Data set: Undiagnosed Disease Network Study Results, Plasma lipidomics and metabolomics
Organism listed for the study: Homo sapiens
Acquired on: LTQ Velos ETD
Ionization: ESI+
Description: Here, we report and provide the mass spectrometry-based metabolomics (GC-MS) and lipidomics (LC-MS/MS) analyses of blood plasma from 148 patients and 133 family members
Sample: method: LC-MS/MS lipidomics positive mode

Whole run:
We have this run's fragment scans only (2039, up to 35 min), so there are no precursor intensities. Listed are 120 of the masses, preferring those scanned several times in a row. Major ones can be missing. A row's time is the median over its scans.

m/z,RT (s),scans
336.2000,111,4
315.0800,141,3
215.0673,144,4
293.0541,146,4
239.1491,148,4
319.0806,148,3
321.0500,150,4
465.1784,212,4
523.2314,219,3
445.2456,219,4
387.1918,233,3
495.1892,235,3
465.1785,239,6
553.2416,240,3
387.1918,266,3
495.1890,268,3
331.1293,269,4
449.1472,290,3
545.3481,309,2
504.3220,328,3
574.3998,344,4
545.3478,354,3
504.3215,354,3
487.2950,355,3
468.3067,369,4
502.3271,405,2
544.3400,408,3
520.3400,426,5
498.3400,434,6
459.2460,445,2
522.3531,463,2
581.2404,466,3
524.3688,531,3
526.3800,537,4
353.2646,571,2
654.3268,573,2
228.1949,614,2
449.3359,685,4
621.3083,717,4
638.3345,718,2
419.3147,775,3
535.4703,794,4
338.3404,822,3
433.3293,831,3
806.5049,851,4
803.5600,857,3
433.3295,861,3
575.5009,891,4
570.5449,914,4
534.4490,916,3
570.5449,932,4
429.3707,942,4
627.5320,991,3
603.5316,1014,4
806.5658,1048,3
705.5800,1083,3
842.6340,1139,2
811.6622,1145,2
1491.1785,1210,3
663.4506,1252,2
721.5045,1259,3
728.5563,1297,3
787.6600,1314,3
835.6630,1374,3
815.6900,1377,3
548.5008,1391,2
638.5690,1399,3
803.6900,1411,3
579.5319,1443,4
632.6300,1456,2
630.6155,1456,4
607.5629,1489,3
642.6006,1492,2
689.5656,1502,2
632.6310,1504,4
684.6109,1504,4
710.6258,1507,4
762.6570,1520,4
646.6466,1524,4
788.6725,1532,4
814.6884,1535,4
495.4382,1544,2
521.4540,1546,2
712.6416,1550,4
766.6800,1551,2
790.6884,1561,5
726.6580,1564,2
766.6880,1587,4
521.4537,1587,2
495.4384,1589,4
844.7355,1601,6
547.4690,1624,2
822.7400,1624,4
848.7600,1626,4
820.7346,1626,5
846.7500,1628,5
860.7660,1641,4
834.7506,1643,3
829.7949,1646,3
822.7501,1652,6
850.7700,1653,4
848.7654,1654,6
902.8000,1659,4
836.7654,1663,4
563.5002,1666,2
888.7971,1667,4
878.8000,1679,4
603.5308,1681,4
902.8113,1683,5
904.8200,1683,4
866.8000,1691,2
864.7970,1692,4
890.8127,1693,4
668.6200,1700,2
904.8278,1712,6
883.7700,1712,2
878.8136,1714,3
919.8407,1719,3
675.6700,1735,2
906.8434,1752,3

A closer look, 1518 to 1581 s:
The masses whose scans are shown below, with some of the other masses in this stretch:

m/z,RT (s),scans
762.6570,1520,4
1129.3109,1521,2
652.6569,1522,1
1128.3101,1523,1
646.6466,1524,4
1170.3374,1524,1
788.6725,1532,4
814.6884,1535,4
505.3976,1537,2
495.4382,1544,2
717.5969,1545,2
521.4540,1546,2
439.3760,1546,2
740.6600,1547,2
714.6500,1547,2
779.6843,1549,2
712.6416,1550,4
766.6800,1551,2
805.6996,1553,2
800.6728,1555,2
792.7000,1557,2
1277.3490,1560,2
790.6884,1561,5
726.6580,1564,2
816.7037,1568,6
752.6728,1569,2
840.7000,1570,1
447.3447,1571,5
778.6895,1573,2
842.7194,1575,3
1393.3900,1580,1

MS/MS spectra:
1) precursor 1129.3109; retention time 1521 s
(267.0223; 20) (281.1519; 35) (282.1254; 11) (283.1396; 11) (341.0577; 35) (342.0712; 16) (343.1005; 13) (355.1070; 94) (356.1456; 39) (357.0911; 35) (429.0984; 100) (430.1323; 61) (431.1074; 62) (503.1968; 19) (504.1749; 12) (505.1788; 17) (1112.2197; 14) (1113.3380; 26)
Reads as siloxane background ion. A better scan would help confirm this. (p = 0.93)

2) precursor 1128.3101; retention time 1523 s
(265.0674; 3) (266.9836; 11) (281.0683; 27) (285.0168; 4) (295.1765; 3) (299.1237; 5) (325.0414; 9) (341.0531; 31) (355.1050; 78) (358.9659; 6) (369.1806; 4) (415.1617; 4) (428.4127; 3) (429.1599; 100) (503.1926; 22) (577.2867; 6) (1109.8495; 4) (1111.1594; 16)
Reads as siloxane background ion. A better scan would help confirm this. (p = 0.93)

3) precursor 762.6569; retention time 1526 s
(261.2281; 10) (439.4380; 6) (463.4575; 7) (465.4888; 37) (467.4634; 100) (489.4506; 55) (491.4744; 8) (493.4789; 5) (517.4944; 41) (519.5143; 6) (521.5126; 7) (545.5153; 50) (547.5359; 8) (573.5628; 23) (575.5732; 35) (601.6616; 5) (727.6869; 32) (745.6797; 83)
Ion formula probably C47H88NO6+.

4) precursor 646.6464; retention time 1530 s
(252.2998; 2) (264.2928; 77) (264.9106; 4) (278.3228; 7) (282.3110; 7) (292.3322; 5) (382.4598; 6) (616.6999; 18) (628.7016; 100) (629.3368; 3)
The ion is C43H84NO2+. A better scan would help confirm this. Some main peaks are unassigned, so the spectrum may be mixed.

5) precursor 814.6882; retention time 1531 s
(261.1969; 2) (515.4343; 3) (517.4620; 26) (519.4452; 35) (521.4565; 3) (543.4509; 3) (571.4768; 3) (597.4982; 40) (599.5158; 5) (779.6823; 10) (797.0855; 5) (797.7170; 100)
Ion formula probably C51H92NO6+.

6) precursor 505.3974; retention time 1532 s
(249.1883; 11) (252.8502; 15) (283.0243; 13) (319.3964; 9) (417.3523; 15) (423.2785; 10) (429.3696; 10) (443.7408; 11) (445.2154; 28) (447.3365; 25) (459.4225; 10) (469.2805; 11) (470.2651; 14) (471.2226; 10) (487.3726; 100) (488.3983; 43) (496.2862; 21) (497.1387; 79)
Ion formula probably C30H53N2O4+. A better scan would help confirm this.

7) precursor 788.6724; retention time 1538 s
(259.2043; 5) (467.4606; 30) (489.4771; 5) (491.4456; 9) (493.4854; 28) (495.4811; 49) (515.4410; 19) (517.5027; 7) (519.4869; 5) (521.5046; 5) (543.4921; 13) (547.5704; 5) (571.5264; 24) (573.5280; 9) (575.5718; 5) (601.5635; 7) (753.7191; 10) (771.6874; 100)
Ion formula probably C49H90NO6+.

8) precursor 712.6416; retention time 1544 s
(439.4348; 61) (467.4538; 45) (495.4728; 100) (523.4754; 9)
The ion is C43H86NO6+. A better scan would help confirm this.

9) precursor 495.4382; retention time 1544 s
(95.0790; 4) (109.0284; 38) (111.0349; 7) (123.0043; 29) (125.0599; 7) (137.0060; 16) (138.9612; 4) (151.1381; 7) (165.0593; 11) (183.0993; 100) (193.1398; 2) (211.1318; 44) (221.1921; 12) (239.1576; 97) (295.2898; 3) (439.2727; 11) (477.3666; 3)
The ion is C31H59O4+. A better scan would help confirm this.

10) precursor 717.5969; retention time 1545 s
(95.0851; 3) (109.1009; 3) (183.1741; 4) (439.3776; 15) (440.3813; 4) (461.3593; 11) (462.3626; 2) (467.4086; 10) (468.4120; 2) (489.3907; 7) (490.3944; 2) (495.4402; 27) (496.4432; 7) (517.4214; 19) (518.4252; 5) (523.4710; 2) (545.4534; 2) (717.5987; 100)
Likely formula C43H82O6 ([M+Na]+, ion C43H82NaO6+). (p = 0.99). Class: Glycerolipids.
Assigned peaks:
m/z 717.5987 precursor
m/z 545.4534 C33H62NaO4+
m/z 523.4710 C33H63O4+
m/z 517.4214 C31H58NaO4+
m/z 495.4402 C31H59O4+
m/z 489.3907 C29H54NaO4+
m/z 467.4086 C29H55O4+
m/z 461.3593 C27H50NaO4+
m/z 439.3776 C27H51O4+
m/z 183.1741 C12H23O+
m/z 109.1009 C8H13+
m/z 95.0851 C7H11+

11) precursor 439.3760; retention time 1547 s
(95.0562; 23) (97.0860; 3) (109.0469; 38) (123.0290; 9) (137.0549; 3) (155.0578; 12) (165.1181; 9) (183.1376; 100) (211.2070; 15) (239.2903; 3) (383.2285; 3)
Ion formula probably C27H51O4+. (p = 0.76).
Assigned peaks:
m/z 183.1376 C11H19O2+

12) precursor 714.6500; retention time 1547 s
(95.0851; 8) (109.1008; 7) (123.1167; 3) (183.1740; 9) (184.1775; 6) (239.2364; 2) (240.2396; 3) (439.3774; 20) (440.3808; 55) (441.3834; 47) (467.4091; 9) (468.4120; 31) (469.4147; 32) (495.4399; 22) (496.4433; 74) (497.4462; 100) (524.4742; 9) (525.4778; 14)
Ion formula probably C43H86NO6+. The selected precursor is its M+2 isotope peak.

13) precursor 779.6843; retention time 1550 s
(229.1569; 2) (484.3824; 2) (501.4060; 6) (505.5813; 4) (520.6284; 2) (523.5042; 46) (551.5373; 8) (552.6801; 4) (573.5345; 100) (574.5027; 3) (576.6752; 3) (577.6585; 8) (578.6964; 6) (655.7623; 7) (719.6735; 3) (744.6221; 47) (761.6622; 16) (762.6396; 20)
Ion formula probably C47H91N2O6+. Another ion of the same compound would help confirm this.

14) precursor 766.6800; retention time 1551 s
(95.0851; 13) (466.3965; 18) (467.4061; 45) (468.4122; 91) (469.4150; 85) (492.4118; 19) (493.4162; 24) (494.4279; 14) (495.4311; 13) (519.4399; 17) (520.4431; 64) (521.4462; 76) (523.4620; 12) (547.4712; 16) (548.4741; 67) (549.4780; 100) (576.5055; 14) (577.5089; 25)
The ion is C47H90NO6+. The selected precursor is its M+2 isotope peak.

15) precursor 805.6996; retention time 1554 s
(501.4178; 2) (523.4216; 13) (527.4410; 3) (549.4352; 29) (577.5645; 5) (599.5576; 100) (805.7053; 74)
Ion formula probably C49H93N2O6+. Another ion of the same compound would help confirm this.

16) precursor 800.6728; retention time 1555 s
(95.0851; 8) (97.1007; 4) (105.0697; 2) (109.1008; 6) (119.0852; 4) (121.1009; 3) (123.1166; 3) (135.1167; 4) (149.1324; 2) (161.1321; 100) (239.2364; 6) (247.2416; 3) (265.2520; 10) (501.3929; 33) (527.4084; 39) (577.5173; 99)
Ion formula probably C50H90NO6+.
Assigned peaks:
m/z 577.5173 C37H69O4+
m/z 527.4084 C34H55O4+
m/z 501.3929 C32H53O4+
m/z 265.2520 C18H33O+
m/z 239.2364 C16H31O+
m/z 161.1321 C12H17+
m/z 119.0852 C9H11+
m/z 109.1008 C8H13+
m/z 97.1007 C7H13+
m/z 95.0851 C7H11+

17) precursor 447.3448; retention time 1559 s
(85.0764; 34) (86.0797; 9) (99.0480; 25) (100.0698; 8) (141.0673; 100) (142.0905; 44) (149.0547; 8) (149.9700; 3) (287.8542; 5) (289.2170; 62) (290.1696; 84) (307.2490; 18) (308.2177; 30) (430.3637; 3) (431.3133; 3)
Ion formula probably C28H47O4+. Some main peaks are unassigned, so the spectrum may be mixed.

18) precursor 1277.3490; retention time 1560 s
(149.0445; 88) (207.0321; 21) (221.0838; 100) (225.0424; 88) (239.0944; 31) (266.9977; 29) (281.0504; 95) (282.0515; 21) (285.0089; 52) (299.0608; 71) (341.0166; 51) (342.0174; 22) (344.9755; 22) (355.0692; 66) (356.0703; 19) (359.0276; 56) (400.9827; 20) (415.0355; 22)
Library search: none. No formula scored well. Fragments with one fitting formula: 149.0445 C5H9O5+.

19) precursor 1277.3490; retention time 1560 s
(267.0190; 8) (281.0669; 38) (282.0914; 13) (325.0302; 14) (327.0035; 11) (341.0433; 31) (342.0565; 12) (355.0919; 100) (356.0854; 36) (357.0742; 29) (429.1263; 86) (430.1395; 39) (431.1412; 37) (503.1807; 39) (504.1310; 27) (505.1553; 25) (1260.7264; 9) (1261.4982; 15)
Reads as siloxane background ion. A better scan would help confirm this. (p = 0.93)

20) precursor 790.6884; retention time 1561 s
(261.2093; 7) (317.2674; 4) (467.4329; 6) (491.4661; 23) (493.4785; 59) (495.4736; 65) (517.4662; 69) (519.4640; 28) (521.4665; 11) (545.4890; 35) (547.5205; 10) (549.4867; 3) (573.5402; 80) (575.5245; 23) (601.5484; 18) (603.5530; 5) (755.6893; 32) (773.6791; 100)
Ion formula probably C49H92NO6+.

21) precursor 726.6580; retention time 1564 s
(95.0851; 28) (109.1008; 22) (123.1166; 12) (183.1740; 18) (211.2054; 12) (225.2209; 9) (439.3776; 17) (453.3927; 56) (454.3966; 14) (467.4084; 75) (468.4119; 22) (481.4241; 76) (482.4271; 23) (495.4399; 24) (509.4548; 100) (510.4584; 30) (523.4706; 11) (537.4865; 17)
triacylglycerol; TG 41:0; C44H84O6; [M+NH4]+. Sum composition; the individual chains are not resolved.
Assigned peaks:
m/z 537.4865 C34H65O4+
m/z 523.4706 C33H63O4+
m/z 509.4548 C32H61O4+
m/z 495.4399 C31H59O4+
m/z 481.4241 C30H57O4+
m/z 467.4084 C29H55O4+
m/z 453.3927 C28H53O4+
m/z 439.3776 C27H51O4+
m/z 225.2209 C15H29O+
m/z 211.2054 C14H27O+
m/z 183.1740 C12H23O+
m/z 123.1166 C9H15+
m/z 109.1008 C8H13+
m/z 95.0851 C7H11+

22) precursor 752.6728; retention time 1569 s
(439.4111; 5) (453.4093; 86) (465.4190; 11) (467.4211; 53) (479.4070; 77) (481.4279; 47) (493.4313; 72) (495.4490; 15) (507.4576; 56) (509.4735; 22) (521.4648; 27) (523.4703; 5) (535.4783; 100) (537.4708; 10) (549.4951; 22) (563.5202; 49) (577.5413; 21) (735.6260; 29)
The ion is C46H90NO6+.

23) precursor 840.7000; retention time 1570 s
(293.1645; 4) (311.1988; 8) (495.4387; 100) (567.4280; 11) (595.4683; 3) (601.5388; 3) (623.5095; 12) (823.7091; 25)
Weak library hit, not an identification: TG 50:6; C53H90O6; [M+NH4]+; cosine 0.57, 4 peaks. No formula scored well.

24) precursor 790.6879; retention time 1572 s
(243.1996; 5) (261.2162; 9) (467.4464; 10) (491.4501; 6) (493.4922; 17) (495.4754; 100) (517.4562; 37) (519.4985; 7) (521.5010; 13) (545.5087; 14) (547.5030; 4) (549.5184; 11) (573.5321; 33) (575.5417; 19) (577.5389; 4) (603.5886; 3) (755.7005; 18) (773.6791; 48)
Ion formula probably C49H92NO6+.

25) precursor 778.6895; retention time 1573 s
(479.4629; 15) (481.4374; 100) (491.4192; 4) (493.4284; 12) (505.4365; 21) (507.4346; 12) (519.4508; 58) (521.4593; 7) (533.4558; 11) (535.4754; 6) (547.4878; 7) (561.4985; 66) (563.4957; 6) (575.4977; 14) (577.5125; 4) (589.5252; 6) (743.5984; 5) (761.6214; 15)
The ion is C48H92NO6+. A better scan would help confirm this.

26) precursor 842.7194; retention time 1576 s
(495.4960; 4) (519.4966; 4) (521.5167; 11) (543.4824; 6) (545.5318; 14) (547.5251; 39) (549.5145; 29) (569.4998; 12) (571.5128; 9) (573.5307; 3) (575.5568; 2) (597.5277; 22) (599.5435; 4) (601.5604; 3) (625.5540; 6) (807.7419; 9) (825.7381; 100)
Ion formula probably C53H96NO6+.

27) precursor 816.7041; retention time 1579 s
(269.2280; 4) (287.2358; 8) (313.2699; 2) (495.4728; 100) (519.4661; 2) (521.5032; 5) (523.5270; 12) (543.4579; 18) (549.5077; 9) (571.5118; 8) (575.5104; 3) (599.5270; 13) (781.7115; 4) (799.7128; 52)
Ion formula probably C51H94NO6+.

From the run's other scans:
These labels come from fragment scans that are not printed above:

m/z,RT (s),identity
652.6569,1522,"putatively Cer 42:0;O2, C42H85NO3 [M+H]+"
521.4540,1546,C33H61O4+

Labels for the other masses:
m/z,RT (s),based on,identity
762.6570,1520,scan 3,tentatively C47H88NO6+
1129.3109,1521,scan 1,probably a siloxane background ion
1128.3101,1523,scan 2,probably a siloxane background ion
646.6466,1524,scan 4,probably C43H84NO2+ (the spectrum may be mixed)
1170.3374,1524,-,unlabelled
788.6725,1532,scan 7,tentatively C49H90NO6+
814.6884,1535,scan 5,tentatively C51H92NO6+
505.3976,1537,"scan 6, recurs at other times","tentatively C30H53N2O4+ (perhaps background, or a peak's tail)"
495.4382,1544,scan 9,probably C31H59O4+
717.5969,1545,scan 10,probably C43H82O6 [M+Na]+
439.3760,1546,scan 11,tentatively C27H51O4+
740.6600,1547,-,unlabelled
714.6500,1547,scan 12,perhaps an isotope peak of C43H86NO6+
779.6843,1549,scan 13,tentatively C47H91N2O6+
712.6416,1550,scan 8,probably C43H86NO6+
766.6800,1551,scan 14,perhaps an isotope peak of C47H90NO6+
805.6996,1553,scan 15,tentatively C49H93N2O6+
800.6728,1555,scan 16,tentatively C50H90NO6+
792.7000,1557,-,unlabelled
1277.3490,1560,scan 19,probably a siloxane background ion
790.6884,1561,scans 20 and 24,tentatively C49H92NO6+
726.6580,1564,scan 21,"TG 41:0, C44H84O6 [M+NH4]+"
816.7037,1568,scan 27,tentatively C51H94NO6+
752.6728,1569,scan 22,probably C46H90NO6+
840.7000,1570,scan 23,unlabelled
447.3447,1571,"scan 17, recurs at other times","tentatively C28H47O4+ (the spectrum may be mixed) (perhaps background, or a peak's tail)"
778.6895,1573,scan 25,probably C48H92NO6+
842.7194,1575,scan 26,tentatively C53H96NO6+
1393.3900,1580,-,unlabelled